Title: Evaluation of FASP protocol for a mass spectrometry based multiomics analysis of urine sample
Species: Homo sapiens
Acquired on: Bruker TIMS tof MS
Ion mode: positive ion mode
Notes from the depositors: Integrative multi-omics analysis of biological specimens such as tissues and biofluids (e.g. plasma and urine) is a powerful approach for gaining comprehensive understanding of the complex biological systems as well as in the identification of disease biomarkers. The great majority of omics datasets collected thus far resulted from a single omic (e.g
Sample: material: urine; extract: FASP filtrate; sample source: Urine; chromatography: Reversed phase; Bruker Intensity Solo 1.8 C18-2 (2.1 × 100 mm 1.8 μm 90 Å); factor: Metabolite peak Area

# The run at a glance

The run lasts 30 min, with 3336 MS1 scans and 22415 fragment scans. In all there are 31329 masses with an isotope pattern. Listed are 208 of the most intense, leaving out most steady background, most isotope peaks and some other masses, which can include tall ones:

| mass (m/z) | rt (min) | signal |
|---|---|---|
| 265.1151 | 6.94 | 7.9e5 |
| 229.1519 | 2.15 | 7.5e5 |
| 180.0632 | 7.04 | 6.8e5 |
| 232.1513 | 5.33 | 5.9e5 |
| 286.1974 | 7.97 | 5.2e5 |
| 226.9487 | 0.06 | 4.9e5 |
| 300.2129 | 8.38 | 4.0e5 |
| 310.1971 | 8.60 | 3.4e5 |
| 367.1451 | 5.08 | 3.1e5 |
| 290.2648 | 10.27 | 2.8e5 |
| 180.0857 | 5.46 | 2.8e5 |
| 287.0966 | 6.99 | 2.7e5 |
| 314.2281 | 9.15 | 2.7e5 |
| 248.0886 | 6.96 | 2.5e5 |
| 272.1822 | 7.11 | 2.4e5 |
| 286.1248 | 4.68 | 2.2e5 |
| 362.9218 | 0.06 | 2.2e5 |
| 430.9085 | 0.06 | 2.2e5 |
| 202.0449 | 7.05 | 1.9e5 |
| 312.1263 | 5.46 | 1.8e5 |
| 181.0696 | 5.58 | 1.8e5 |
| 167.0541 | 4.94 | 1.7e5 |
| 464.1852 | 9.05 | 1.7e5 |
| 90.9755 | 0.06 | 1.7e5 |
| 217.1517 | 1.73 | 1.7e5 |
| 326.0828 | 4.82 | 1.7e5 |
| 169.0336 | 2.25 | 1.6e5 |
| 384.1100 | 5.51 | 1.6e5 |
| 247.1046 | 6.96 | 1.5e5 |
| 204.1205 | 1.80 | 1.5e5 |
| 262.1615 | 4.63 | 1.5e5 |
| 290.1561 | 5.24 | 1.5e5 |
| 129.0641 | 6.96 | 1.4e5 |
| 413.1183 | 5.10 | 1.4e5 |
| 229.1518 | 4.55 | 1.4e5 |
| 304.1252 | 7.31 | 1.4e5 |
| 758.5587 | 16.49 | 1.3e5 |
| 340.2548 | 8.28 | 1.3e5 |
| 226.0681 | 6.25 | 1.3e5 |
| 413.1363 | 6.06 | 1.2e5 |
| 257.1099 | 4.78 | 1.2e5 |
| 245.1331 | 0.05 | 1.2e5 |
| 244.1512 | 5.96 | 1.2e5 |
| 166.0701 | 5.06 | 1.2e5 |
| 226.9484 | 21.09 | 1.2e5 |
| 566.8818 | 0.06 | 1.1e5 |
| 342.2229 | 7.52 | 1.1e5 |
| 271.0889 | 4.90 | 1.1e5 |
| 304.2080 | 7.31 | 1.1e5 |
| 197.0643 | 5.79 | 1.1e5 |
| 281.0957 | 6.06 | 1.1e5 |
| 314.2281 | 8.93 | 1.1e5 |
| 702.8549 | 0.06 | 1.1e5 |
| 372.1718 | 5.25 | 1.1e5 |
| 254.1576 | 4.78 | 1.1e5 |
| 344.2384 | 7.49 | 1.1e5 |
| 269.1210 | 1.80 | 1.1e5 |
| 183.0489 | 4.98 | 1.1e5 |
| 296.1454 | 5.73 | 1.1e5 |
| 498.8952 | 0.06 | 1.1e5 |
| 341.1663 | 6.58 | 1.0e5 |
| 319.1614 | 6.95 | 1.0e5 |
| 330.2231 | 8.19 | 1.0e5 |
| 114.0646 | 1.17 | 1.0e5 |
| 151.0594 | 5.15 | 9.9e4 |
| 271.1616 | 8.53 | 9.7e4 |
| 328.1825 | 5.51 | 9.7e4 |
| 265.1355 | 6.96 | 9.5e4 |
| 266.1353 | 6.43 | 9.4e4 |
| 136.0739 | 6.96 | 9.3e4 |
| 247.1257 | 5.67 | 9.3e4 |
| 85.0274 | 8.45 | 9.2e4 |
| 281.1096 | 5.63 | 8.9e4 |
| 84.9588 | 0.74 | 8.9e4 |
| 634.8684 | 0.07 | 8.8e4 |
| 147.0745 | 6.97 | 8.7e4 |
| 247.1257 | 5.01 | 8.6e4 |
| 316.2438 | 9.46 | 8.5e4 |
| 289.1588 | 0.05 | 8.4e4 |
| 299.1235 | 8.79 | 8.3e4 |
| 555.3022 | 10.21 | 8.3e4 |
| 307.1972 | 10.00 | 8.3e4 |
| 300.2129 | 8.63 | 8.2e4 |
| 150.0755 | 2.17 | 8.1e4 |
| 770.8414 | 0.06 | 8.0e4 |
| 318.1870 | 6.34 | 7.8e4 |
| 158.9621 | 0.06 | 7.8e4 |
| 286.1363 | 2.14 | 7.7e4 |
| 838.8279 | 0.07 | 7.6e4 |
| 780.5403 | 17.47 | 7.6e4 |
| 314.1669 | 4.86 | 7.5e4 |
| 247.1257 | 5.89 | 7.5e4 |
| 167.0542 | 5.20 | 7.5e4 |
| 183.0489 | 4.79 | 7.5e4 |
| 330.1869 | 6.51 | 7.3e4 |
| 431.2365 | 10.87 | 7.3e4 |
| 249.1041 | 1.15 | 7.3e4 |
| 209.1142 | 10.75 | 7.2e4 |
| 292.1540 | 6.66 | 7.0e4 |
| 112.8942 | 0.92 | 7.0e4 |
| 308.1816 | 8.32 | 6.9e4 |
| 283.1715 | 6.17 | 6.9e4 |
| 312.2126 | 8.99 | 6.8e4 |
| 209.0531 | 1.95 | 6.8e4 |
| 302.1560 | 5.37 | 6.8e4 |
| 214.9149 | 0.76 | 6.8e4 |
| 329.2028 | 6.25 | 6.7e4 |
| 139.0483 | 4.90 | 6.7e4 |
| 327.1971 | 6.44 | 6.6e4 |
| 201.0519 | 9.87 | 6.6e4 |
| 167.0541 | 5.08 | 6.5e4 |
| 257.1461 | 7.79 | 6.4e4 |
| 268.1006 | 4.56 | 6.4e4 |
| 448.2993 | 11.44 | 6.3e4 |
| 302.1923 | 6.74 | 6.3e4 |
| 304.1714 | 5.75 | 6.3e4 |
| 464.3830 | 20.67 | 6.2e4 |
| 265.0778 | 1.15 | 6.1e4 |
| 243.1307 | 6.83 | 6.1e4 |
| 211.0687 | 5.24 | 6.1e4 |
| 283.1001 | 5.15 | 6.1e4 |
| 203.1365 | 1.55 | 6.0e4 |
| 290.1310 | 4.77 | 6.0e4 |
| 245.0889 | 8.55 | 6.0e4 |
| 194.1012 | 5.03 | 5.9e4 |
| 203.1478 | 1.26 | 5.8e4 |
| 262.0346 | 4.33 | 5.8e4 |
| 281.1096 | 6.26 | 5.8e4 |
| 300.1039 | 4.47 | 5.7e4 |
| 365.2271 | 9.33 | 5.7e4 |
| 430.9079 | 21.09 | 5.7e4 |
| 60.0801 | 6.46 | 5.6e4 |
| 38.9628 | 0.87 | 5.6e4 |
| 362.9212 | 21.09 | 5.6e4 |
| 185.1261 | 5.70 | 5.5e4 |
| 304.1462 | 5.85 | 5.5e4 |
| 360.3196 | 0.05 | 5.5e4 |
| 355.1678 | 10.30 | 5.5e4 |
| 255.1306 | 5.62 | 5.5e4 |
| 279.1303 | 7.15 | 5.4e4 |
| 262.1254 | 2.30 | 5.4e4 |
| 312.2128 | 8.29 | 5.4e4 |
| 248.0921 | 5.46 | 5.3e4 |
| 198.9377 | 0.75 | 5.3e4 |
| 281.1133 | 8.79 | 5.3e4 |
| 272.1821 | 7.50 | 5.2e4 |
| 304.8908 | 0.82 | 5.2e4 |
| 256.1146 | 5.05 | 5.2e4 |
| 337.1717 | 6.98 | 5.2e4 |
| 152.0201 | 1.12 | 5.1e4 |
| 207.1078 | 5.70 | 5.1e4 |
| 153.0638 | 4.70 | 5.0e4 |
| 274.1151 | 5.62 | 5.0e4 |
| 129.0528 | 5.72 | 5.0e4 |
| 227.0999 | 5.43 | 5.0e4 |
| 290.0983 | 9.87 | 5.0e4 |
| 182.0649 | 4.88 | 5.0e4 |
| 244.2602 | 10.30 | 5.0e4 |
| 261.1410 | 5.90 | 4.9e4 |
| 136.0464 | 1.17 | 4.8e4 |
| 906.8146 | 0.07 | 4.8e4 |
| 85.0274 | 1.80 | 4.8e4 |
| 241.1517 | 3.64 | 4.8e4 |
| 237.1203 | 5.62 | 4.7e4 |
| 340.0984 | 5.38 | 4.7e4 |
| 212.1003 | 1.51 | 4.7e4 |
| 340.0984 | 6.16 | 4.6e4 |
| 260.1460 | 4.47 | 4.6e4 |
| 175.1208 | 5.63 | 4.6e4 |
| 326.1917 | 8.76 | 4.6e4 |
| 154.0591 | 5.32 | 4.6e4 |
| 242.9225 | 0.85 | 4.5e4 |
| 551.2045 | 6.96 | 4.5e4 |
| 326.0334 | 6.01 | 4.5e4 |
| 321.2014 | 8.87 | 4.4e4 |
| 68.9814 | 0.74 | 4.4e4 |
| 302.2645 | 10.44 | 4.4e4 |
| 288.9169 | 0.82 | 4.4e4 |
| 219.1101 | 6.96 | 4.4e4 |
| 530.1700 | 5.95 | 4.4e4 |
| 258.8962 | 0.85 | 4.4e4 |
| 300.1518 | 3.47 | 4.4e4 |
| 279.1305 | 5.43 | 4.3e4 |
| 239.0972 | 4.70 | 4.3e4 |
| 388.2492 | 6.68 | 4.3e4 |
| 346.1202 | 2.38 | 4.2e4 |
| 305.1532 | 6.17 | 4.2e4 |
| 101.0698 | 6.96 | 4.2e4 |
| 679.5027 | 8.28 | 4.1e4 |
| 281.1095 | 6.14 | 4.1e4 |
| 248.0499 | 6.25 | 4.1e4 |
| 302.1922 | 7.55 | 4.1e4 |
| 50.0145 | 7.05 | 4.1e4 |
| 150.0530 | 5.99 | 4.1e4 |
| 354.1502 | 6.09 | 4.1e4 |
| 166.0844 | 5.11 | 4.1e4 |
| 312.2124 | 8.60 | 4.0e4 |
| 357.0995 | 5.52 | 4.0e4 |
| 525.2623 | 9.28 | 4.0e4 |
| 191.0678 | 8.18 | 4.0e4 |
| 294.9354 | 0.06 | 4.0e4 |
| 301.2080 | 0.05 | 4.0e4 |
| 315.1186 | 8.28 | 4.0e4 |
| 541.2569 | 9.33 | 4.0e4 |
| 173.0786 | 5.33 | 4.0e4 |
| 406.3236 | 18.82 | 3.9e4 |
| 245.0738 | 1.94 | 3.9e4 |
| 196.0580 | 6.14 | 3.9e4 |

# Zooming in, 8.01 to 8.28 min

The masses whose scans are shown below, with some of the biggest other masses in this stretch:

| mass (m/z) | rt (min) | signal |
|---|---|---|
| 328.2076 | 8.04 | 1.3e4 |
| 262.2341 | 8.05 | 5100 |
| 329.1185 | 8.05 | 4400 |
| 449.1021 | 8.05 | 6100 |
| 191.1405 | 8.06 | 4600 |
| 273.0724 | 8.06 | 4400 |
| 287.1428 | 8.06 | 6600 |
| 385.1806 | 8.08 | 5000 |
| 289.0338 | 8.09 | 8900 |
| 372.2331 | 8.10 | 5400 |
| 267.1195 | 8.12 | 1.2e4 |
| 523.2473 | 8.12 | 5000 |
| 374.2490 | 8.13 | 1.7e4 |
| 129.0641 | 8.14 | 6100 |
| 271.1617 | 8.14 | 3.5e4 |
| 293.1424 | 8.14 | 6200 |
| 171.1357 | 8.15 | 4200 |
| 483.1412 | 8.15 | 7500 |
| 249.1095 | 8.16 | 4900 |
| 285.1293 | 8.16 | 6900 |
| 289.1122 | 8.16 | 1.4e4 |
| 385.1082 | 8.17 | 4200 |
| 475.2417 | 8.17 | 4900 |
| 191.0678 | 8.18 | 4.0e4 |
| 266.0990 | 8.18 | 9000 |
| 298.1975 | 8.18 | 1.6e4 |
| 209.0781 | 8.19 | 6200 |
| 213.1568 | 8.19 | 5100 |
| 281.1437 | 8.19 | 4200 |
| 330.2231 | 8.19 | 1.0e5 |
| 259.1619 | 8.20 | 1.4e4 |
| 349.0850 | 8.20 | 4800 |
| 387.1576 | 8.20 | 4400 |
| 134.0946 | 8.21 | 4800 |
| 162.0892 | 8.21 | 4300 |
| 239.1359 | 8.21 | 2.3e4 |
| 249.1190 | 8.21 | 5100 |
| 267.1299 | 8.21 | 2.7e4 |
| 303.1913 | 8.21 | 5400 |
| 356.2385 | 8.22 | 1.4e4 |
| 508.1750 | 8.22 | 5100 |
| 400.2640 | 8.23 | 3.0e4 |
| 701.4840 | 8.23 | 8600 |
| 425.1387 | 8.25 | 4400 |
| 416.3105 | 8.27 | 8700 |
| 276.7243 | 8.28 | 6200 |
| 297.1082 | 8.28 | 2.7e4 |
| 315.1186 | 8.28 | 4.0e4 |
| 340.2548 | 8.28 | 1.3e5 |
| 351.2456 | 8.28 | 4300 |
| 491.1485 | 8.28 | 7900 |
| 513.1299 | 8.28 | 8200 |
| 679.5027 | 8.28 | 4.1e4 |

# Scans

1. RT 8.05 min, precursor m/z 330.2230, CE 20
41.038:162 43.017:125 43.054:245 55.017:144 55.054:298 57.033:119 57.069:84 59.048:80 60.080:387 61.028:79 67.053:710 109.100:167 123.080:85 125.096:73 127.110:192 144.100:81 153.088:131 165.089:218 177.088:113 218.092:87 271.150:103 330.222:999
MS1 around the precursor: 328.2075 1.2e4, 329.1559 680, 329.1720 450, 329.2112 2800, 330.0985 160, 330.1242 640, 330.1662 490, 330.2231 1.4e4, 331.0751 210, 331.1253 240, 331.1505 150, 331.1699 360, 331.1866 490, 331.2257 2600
Tentative composition C17H32NO5+. Confidence 0.85.
Fragment ions:
  41.038 C3H5+
  43.017 C2H3O+
  43.054 C3H7+
  55.017 C3H3O+
  55.054 C4H7+
  57.033 C3H5O+
  57.069 C4H9+
  59.048 C3H7O+
  60.080 C3H10N+
  61.028 C2H5O2+
  67.053 C5H7+
  109.100 C8H13+
  123.080 C8H11O+
  125.096 C8H13O+
  127.110 C8H15O+
  144.100 C7H14NO2+
  165.089 C10H13O2+
  177.088 C11H13O2+
  271.150 C14H23O5+
  330.222 precursor

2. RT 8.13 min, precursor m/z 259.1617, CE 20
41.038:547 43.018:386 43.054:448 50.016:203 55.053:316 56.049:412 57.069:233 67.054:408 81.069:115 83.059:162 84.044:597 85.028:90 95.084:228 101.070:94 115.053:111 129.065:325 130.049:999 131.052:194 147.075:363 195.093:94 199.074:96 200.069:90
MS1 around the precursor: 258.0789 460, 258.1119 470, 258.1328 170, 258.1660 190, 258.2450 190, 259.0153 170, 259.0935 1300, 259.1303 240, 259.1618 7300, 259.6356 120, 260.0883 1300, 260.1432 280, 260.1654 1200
C12H23N2O4+; most likely C12H22N2O4 as [M+H]+. No structure assigned. Confidence 0.96. Class: Carboxylic acids and derivatives.
Fragment ions:
  41.038 C3H5+
  43.018 C2H3O+
  43.054 C3H7+
  55.053 C4H7+
  56.049 C3H6N+
  57.069 C4H9+
  67.054 C5H7+
  81.069 C6H9+
  83.059 C4H7N2+
  84.044 C4H6NO+
  85.028 C4H5O2+
  95.084 C7H11+
  101.070 C4H9N2O+
  115.053 C9H7+
  129.065 C5H9N2O2+
  130.049 C5H8NO3+
  147.075 C5H11N2O3+
Possible structures for C12H22N2O4 [M+H]+ (probability):
  Gln-C7:0, CCCCCCC(=O)NC(CCC(N)=O)C(=O)O 0.07
  4-methylhexanoylglutamine, CCC(C)CCC(=O)NC(CCC(N)=O)C(=O)O 0.03
  other 0.90

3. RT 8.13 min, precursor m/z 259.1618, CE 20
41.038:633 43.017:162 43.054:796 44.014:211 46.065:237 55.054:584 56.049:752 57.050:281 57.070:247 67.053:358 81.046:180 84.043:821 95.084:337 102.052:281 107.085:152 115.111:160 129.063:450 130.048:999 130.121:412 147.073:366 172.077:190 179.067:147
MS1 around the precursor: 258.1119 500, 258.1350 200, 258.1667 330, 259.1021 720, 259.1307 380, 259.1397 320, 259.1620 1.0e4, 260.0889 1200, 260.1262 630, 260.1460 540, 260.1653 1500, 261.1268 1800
C12H23N2O4+; most likely C12H22N2O4 as [M+H]+. No structure assigned. Confidence 0.94. Class: Carboxylic acids and derivatives.
Fragment ions:
  41.038 C3H5+
  43.017 C2H3O+
  43.054 C3H7+
  44.014 CH2NO+
  46.065 C2H8N+
  55.054 C4H7+
  56.049 C3H6N+
  57.070 C4H9+
  67.053 C5H7+
  81.046 C4H5N2+
  84.043 C4H6NO+
  95.084 C7H11+
  107.085 C8H11+
  115.111 C7H15O+
  130.048 C5H8NO3+
  130.121 C7H16NO+
Possible structures for C12H22N2O4 [M+H]+ (probability):
  Gln-C7:0, CCCCCCC(=O)NC(CCC(N)=O)C(=O)O 0.07
  4-methylhexanoylglutamine, CCC(C)CCC(=O)NC(CCC(N)=O)C(=O)O 0.03
  other 0.90

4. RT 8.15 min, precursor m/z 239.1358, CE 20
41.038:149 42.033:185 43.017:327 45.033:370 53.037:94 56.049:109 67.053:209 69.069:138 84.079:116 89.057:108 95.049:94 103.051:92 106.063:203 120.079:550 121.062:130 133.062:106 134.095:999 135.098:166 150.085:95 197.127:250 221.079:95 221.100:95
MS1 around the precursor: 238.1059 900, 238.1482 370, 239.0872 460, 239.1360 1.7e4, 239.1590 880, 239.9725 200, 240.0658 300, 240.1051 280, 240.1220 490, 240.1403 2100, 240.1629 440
C12H19N2O3+; most likely C12H18N2O3 as [M+H]+. No structure assigned. Confidence 0.87. Class: Carboxylic acids and derivatives. This scan alone may not settle the call.
Fragment ions:
  41.038 C3H5+
  42.033 C2H4N+
  43.017 C2H3O+
  45.033 C2H5O+
  53.037 C4H5+
  56.049 C3H6N+
  67.053 C5H7+
  69.069 C5H9+
  84.079 C5H10N+
  95.049 C6H7O+
  103.051 C3H7N2O2+
  106.063 C7H8N+
  120.079 C8H10N+
  121.062 C8H9O+
  133.062 C4H9N2O3+
  134.095 C9H12N+
  197.127 C10H17N2O2+
Possible structures for C12H18N2O3 [M+H]+ (probability):
  CC(=O)NC(CCCCn1cccc1)C(=O)O (in silico) 0.10
  CC(=O)c1cccn1CCCCC(N)C(=O)O (in silico) 0.05
  other 0.85

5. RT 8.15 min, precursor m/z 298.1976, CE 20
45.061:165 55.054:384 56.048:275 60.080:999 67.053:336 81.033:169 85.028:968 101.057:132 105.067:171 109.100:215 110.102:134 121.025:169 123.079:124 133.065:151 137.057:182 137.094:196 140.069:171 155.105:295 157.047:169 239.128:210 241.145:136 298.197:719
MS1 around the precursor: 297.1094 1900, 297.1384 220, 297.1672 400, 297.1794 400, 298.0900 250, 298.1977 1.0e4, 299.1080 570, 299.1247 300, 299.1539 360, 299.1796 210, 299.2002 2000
Tentative composition C16H28NO4+. Confidence 0.77. Class: Fatty Acyls.
Fragment ions:
  55.054 C4H7+
  56.048 C3H6N+
  60.080 C3H10N+
  67.053 C5H7+
  81.033 C5H5O+
  85.028 C4H5O2+
  101.057 C5H9O2+
  109.100 C8H13+
  123.079 C8H11O+
  133.065 C9H9O+
  137.094 C9H13O+
  140.069 C7H10NO2+
  155.105 C9H15O2+
  157.047 C7H9O4+
  239.128 C13H19O4+
  298.197 precursor

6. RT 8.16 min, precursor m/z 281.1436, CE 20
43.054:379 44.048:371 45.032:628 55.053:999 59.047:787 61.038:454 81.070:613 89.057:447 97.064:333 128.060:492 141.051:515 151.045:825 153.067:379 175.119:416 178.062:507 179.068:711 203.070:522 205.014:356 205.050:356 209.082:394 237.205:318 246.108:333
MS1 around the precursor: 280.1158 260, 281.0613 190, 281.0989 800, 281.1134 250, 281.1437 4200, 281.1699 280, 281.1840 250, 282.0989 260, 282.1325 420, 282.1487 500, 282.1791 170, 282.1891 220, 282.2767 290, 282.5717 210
C12H22N2NaO4+; most likely C12H22N2O4 as [M+Na]+. No structure assigned. Confidence 0.89. Class: Carboxylic acids and derivatives. Another ion of the same compound would help confirm this.
Fragment ions:
  43.054 C3H7+
  44.048 C2H6N+
  45.032 C2H5O+
  55.053 C4H7+
  59.047 C3H7O+
  81.070 C6H9+
  141.051 C5H10NaO3+
  175.119 C9H16N2Na+

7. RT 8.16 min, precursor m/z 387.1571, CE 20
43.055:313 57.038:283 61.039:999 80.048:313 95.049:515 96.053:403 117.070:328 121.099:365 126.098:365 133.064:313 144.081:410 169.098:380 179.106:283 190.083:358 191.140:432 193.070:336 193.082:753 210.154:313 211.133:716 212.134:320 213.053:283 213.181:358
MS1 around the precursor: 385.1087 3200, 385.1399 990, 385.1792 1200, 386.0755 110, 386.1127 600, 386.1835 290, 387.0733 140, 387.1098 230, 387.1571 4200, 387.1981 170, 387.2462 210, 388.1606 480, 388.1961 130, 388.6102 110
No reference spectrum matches. No confident formula. Low-mass fragments fit 43.055 C3H7+.

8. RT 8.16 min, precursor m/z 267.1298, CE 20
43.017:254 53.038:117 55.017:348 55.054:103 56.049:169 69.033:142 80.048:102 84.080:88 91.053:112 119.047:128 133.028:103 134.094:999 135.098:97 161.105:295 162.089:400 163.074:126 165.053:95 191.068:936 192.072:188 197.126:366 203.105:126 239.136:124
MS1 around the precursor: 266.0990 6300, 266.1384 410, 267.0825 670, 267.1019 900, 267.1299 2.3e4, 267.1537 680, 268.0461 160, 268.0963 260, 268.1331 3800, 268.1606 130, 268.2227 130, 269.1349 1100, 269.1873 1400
Tentative composition C13H19N2O4+. The call may need more than this one scan. Confidence 0.60.
Fragment ions:
  43.017 C2H3O+
  53.038 C4H5+
  55.017 C3H3O+
  55.054 C4H7+
  56.049 C3H6N+
  69.033 C4H5O+
  80.048 C5H6N+
  84.080 C5H10N+
  91.053 C7H7+
  119.047 C8H7O+
  133.028 C8H5O2+
  134.094 C9H12N+
  162.089 C10H12NO+
  163.074 C10H11O2+
  165.053 C9H9O3+
  191.068 C11H11O3+
  197.126 C10H17N2O2+
  239.136 C12H19N2O3+
Possible structures for C13H18N2O4 [M+H]+ (probability):
  COC(=O)c1cc(NC(CC(C)C)C(=O)O)ccn1 0.11
  COC(=O)c1ccc(NC(CC(C)C)C(=O)O)cn1 (in silico) 0.09
  other 0.80

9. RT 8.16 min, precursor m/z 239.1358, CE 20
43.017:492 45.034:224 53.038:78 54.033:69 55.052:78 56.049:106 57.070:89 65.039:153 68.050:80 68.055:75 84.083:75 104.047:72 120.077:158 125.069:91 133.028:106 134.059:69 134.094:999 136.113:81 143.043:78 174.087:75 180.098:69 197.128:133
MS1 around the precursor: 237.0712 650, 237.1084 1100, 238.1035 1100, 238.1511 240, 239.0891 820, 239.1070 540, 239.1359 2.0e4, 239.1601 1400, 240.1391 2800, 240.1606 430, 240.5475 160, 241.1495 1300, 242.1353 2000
Appears at about the same time as scan 8, which has this ion among its fragments, so it may be a piece formed before the scan. Going by this scan only: C12H19N2O3+; most likely C12H18N2O3 as [M+H]+. No structure assigned. Confidence 0.88. Class: Carboxylic acids and derivatives. This scan alone may not settle the call.
Fragment ions:
  43.017 C2H3O+
  45.034 C2H5O+
  53.038 C4H5+
  54.033 C3H4N+
  55.052 C4H7+
  56.049 C3H6N+
  57.070 C4H9+
  65.039 C5H5+
  68.050 C4H6N+
  104.047 C7H6N+
  125.069 C6H9N2O+
  134.059 C8H8NO+
  134.094 C9H12N+
  136.113 C9H14N+
  143.043 C5H7N2O3+
  197.128 C10H17N2O2+
Possible structures for C12H18N2O3 [M+H]+ (probability):
  CC(=O)NC(CCCCn1cccc1)C(=O)O (in silico) 0.10
  CC(=O)c1cccn1CCCCC(N)C(=O)O (in silico) 0.05
  other 0.85

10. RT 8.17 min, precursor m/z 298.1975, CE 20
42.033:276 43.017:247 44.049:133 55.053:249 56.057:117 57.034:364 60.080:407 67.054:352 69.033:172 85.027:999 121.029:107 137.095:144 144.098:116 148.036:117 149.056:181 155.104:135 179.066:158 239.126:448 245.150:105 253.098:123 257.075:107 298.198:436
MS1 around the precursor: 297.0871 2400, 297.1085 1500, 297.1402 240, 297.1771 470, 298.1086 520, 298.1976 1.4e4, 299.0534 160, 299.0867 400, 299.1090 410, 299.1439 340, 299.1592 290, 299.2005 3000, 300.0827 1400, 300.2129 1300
Tentative composition C16H28NO4+. Confidence 0.69. Class: Fatty Acyls.
Fragment ions:
  42.033 C2H4N+
  43.017 C2H3O+
  44.049 C2H6N+
  55.053 C4H7+
  57.034 C3H5O+
  60.080 C3H10N+
  67.054 C5H7+
  69.033 C4H5O+
  85.027 C4H5O2+
  121.029 C7H5O2+
  137.095 C9H13O+
  155.104 C9H15O2+
  239.126 C13H19O4+
  245.150 C16H21O2+
  298.198 precursor

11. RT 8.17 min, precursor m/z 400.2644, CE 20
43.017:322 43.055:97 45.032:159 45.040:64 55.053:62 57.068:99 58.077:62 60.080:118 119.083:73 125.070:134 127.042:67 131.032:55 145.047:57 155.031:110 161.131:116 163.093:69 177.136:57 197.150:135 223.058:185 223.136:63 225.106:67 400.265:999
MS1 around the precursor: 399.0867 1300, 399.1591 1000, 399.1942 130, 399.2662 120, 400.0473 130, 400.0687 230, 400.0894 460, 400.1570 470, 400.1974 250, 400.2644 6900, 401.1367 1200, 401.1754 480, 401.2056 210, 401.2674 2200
Tentative composition C21H38NO6+. This scan alone may not settle the call. Confidence 0.71.
Fragment ions:
  43.017 C2H3O+
  43.055 C3H7+
  45.032 C2H5O+
  55.053 C4H7+
  60.080 C3H10N+
  119.083 C9H11+
  131.032 C5H7O4+
  155.031 C7H7O4+
  161.131 C12H17+
  197.150 C12H21O2+
  400.265 precursor

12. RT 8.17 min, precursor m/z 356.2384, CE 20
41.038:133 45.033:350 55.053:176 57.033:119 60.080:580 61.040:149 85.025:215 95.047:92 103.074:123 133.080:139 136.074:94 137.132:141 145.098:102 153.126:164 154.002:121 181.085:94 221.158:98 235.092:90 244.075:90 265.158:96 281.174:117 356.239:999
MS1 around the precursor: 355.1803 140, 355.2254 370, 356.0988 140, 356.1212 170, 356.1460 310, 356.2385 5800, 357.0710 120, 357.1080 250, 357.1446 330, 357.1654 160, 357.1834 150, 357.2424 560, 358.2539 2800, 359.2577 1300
Tentative composition C19H34NO5+. This scan alone may not settle the call. Confidence 0.89.
Fragment ions:
  41.038 C3H5+
  45.033 C2H5O+
  55.053 C4H7+
  57.033 C3H5O+
  60.080 C3H10N+
  95.047 C6H7O+
  103.074 C5H11O2+
  136.074 C8H10NO+
  137.132 C10H17+
  153.126 C10H17O+
  181.085 C10H13O3+
  281.174 C16H25O4+
  356.239 precursor

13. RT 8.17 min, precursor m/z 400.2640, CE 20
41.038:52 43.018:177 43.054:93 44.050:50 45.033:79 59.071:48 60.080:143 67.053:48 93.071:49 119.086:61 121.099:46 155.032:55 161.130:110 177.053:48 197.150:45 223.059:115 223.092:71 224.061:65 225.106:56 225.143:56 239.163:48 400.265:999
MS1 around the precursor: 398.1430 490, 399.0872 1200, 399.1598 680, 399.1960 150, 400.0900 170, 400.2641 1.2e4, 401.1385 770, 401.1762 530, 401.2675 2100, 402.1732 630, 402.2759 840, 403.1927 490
Tentative composition C21H38NO6+. This scan alone may not settle the call. Confidence 0.71.
Fragment ions:
  41.038 C3H5+
  43.018 C2H3O+
  43.054 C3H7+
  44.050 C2H6N+
  45.033 C2H5O+
  60.080 C3H10N+
  67.053 C5H7+
  93.071 C7H9+
  119.086 C9H11+
  121.099 C9H13+
  155.032 C7H7O4+
  161.130 C12H17+
  177.053 C10H9O3+
  197.150 C12H21O2+
  239.163 C14H23O3+
  400.265 precursor

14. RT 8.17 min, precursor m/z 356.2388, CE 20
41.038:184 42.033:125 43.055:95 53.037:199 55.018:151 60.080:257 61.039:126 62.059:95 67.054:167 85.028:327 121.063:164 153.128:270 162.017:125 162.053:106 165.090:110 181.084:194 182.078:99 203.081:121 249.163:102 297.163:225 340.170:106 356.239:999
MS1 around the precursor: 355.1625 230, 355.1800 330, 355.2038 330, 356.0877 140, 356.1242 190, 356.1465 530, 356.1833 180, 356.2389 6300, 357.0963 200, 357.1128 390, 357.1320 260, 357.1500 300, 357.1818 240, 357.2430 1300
Fragments are those of a acylcarnitine. Mass fits CAR 12:2;O, C19H33NO5, as [M+H]+.
Fragment ions:
  41.038 C3H5+
  42.033 C2H4N+
  43.055 C3H7+
  53.037 C4H5+
  55.018 C3H3O+
  60.080 C3H10N+
  62.059 C2H8NO+
  67.054 C5H7+
  85.028 C4H5O2+
  121.063 C8H9O+
  153.128 C10H17O+
  162.053 C9H8NO2+
  165.090 C10H13O2+
  181.084 C10H13O3+
  356.239 precursor

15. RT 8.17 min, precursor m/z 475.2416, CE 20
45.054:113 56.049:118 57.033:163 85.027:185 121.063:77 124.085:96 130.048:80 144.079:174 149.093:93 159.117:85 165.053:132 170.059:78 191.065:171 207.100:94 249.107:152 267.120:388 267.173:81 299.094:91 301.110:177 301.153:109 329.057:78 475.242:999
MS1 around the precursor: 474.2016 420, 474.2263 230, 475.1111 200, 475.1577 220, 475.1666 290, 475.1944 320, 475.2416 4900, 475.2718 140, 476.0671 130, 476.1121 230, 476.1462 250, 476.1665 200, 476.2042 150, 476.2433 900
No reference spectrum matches. No confident formula. Low-mass fragments fit 57.033 C3H5O+, 56.049 C3H6N+.

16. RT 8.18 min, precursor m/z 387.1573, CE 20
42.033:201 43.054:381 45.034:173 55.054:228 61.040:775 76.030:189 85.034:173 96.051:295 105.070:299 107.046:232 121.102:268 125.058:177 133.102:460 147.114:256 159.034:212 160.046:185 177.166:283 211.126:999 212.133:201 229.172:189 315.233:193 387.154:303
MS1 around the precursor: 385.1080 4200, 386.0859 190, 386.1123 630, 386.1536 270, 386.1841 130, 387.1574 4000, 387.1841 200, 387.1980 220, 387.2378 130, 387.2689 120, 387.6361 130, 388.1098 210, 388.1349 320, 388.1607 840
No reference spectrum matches. No confident formula. Mass differences fit C6H8O6 to 211.126. Low-mass fragments fit 121.102 C9H13+, 55.054 C4H7+, 45.034 C2H5O+, 43.054 C3H7+, 42.033 C2H4N+.

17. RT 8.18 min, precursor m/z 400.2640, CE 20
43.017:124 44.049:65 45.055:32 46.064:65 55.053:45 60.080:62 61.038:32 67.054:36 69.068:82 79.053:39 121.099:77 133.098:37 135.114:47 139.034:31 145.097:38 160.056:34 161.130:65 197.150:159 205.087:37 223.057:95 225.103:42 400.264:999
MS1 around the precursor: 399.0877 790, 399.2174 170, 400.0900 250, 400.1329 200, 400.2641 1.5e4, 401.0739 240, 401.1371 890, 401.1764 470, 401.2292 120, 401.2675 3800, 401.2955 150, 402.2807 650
Tentative composition C21H38NO6+. This scan alone may not settle the call. Confidence 0.71.
Fragment ions:
  43.017 C2H3O+
  44.049 C2H6N+
  46.064 C2H8N+
  55.053 C4H7+
  60.080 C3H10N+
  67.054 C5H7+
  69.068 C5H9+
  79.053 C6H7+
  121.099 C9H13+
  135.114 C10H15+
  161.130 C12H17+
  205.087 C12H13O3+
  400.264 precursor

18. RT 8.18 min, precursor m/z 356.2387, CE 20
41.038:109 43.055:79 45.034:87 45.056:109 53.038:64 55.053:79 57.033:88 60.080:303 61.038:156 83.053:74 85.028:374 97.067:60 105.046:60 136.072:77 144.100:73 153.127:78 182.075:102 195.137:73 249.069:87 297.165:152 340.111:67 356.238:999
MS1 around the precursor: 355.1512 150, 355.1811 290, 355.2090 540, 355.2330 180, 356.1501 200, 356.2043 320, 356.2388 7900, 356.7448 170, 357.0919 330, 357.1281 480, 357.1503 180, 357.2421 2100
Tentative composition C19H34NO5+. This scan alone may not settle the call. Confidence 0.89.
Fragment ions:
  41.038 C3H5+
  43.055 C3H7+
  45.034 C2H5O+
  53.038 C4H5+
  55.053 C4H7+
  57.033 C3H5O+
  60.080 C3H10N+
  85.028 C4H5O2+
  144.100 C7H14NO2+
  153.127 C10H17O+
  195.137 C12H19O2+
  297.165 C16H25O5+
  356.238 precursor

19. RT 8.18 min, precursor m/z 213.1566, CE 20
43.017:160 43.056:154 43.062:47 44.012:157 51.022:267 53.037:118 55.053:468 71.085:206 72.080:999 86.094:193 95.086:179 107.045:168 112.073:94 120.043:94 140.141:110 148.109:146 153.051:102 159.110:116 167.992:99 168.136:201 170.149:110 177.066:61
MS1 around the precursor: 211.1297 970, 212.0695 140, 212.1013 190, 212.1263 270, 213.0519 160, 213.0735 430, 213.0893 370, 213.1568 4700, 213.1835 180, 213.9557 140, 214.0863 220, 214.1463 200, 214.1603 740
Tentative composition C11H21N2O2+. This scan alone may not settle the call. Confidence 0.89.
Fragment ions:
  43.017 C2H3O+
  43.056 C3H7+
  44.012 CH2NO+
  51.022 C4H3+
  53.037 C4H5+
  55.053 C4H7+
  71.085 C5H11+
  72.080 C4H10N+
  86.094 C5H12N+
  95.086 C7H11+
  112.073 C6H10NO+
  140.141 C9H18N+
  168.136 C10H18NO+
Possible structures for C11H20N2O2 [M+H]+ (probability):
  3,6-diethoxy-2-propan-2-yl-2,5-dihydropyrazine, CCOC1=NC(C(C)C)C(OCC)=NC1 0.12
  other 0.88

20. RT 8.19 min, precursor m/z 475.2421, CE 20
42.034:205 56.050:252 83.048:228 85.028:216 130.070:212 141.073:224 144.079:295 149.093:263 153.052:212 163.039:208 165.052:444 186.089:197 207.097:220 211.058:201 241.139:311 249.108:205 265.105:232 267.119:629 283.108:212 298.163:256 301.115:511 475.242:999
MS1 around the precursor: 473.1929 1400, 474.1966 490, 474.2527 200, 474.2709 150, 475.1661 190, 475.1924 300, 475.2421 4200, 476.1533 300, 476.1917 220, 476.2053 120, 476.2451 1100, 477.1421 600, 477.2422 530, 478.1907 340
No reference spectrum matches. Candidate ion formulas, none certain: C25H35N2O7+, score 0.11. Low-mass fragments fit 56.050 C3H6N+, 42.034 C2H4N+.

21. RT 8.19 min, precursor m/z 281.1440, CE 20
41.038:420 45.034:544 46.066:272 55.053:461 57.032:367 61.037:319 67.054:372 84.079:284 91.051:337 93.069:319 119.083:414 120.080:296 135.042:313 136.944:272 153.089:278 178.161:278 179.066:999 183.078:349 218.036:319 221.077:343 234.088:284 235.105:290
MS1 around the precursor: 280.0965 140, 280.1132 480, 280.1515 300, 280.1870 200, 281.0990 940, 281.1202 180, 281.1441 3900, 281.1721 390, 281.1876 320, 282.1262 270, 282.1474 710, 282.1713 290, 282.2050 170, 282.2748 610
C12H22N2NaO4+; most likely C12H22N2O4 as [M+Na]+. No structure assigned. Confidence 0.92. Class: Carboxylic acids and derivatives. Another ion of the same compound would help confirm this.
Fragment ions:
  41.038 C3H5+
  45.034 C2H5O+
  46.066 C2H8N+
  55.053 C4H7+
  57.032 C3H5O+
  67.054 C5H7+
  84.079 C5H10N+
  93.069 C7H9+
  120.080 C8H10N+
  179.066 C8H12NaO3+
  221.077 C10H14NaO4+
  235.105 C10H16N2NaO3+

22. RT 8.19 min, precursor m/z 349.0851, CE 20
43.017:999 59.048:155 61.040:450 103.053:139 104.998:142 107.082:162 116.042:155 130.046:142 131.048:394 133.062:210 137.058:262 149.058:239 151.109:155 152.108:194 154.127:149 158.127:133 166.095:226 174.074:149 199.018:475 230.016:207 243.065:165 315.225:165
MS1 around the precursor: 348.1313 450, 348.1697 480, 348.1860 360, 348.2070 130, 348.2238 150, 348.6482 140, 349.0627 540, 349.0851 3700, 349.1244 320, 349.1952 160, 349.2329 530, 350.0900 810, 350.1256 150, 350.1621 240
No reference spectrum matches. No confident formula. Low-mass fragments fit 152.108 C9H14NO+, 59.048 C3H7O+, 43.017 C2H3O+.

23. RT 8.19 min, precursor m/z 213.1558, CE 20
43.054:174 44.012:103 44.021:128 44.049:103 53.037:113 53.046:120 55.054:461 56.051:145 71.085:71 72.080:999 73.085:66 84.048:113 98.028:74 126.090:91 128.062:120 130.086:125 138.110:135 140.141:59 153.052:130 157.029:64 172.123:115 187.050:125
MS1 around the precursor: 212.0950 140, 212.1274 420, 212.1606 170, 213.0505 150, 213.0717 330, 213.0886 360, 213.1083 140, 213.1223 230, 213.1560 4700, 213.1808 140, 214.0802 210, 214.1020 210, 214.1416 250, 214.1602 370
Tentative composition C11H21N2O2+. This scan alone may not settle the call. Confidence 0.84.
Fragment ions:
  43.054 C3H7+
  44.012 CH2NO+
  44.049 C2H6N+
  53.037 C4H5+
  55.054 C4H7+
  56.051 C3H6N+
  71.085 C5H11+
  72.080 C4H10N+
  126.090 C7H12NO+
  130.086 C6H12NO2+
  140.141 C9H18N+
Possible structures for C11H20N2O2 [M+H]+ (probability):
  3,6-diethoxy-2-propan-2-yl-2,5-dihydropyrazine, CCOC1=NC(C(C)C)C(OCC)=NC1 0.11
  other 0.89

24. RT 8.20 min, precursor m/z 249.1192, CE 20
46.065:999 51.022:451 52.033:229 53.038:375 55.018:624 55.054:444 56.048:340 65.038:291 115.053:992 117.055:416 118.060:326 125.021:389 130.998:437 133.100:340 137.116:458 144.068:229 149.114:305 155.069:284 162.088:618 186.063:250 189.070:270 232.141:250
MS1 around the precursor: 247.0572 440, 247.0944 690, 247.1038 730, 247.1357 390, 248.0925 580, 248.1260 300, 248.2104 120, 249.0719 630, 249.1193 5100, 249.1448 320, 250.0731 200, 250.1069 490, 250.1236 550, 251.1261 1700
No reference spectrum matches. Candidate ion formulas, none certain: C11H18N2NaO3+, score 0.12. Low-mass fragments fit 56.048 C3H6N+, 55.054 C4H7+, 55.018 C3H3O+, 46.065 C2H8N+.

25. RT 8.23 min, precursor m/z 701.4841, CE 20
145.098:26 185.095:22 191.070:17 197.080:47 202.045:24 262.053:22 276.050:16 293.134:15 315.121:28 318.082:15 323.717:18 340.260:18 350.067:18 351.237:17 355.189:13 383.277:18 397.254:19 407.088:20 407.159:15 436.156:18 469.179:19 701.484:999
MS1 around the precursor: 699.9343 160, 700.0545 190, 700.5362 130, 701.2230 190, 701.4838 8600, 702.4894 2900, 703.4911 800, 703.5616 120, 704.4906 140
C36H66N6NaO6+; most likely C36H66N6O6 as [M+Na]+. No structure assigned. Another ion of the same compound would help confirm this. Confidence 0.73.
Fragment ions:
  185.095 C13H13O+
  191.070 C11H11O3+
  407.159 C15H24N6NaO6+
  701.484 precursor

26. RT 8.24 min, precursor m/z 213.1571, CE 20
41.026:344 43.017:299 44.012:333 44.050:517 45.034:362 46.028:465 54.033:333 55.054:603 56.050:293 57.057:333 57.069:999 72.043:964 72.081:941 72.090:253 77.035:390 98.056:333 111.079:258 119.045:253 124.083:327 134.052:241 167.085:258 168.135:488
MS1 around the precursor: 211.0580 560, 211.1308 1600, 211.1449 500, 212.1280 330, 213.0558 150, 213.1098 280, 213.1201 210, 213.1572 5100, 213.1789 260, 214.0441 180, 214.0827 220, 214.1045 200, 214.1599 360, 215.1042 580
Tentative composition C11H21N2O2+. This scan alone may not settle the call. Confidence 0.87.
Fragment ions:
  43.017 C2H3O+
  44.012 CH2NO+
  44.050 C2H6N+
  45.034 C2H5O+
  46.028 CH4NO+
  54.033 C3H4N+
  55.054 C4H7+
  56.050 C3H6N+
  57.069 C4H9+
  72.043 C3H6NO+
  72.081 C4H10N+
  111.079 C7H11O+
Possible structures for C11H20N2O2 [M+H]+ (probability):
  3,6-diethoxy-2-propan-2-yl-2,5-dihydropyrazine, CCOC1=NC(C(C)C)C(OCC)=NC1 0.12
  other 0.88

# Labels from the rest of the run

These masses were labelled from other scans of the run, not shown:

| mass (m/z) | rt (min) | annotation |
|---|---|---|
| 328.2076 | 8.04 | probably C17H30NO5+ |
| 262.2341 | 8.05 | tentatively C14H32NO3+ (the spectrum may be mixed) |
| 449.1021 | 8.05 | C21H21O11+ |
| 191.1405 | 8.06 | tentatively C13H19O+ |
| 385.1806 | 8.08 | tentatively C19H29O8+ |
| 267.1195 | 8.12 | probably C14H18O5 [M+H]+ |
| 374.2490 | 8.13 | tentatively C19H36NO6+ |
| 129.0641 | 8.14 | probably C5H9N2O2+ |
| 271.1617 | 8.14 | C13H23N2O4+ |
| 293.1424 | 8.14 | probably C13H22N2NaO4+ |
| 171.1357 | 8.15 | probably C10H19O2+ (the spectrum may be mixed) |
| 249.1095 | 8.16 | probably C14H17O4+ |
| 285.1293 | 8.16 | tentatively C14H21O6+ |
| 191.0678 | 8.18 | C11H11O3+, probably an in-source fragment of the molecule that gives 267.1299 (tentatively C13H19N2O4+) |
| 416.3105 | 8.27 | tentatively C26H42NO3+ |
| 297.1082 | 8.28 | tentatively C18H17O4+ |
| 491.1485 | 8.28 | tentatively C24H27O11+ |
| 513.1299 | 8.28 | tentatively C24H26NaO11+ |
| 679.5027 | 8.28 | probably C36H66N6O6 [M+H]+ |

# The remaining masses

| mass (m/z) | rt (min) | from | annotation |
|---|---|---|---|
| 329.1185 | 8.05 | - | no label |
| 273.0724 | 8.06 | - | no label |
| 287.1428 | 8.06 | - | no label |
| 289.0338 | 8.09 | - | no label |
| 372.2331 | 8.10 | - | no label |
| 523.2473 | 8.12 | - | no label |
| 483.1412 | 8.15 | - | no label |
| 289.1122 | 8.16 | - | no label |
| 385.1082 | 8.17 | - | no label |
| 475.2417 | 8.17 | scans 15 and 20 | no label |
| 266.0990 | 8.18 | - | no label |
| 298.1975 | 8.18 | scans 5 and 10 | tentatively C16H28NO4+ |
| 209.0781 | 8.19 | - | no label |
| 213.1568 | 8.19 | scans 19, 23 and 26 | tentatively C11H21N2O2+ |
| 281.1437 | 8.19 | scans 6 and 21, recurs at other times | probably C12H22N2O4 [M+Na]+ (perhaps background, or a peak's tail) |
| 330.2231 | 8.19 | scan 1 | tentatively C17H32NO5+ |
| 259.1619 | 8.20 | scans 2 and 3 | probably C12H22N2O4 [M+H]+ |
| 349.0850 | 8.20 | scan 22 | no label |
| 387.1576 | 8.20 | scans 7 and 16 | no label |
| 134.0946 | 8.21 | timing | probably an in-source fragment of the molecule that gives 239.1359 (C12H18N2O3) |
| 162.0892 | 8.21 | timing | probably an in-source fragment of the molecule that gives 267.1299 (tentatively C13H19N2O4+) |
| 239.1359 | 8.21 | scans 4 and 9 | probably C12H18N2O3 [M+H]+ |
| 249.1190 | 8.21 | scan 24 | no label |
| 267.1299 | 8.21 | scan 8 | tentatively C13H19N2O4+ |
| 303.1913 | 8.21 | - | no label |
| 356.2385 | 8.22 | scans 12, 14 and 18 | CAR 12:2;O, C19H33NO5 [M+H]+ |
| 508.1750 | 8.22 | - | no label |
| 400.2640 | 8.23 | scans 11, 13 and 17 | tentatively C21H38NO6+ |
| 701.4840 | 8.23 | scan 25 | probably C36H66N6O6 [M+Na]+ |
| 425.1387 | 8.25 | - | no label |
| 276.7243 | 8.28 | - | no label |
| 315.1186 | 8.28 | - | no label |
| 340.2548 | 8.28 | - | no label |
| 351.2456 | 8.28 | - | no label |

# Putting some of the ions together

- At 8.21 min, 2 masses probably come from one molecule, C12H18N2O3: 239.1359 [M+H]+ and 134.0946 fragment.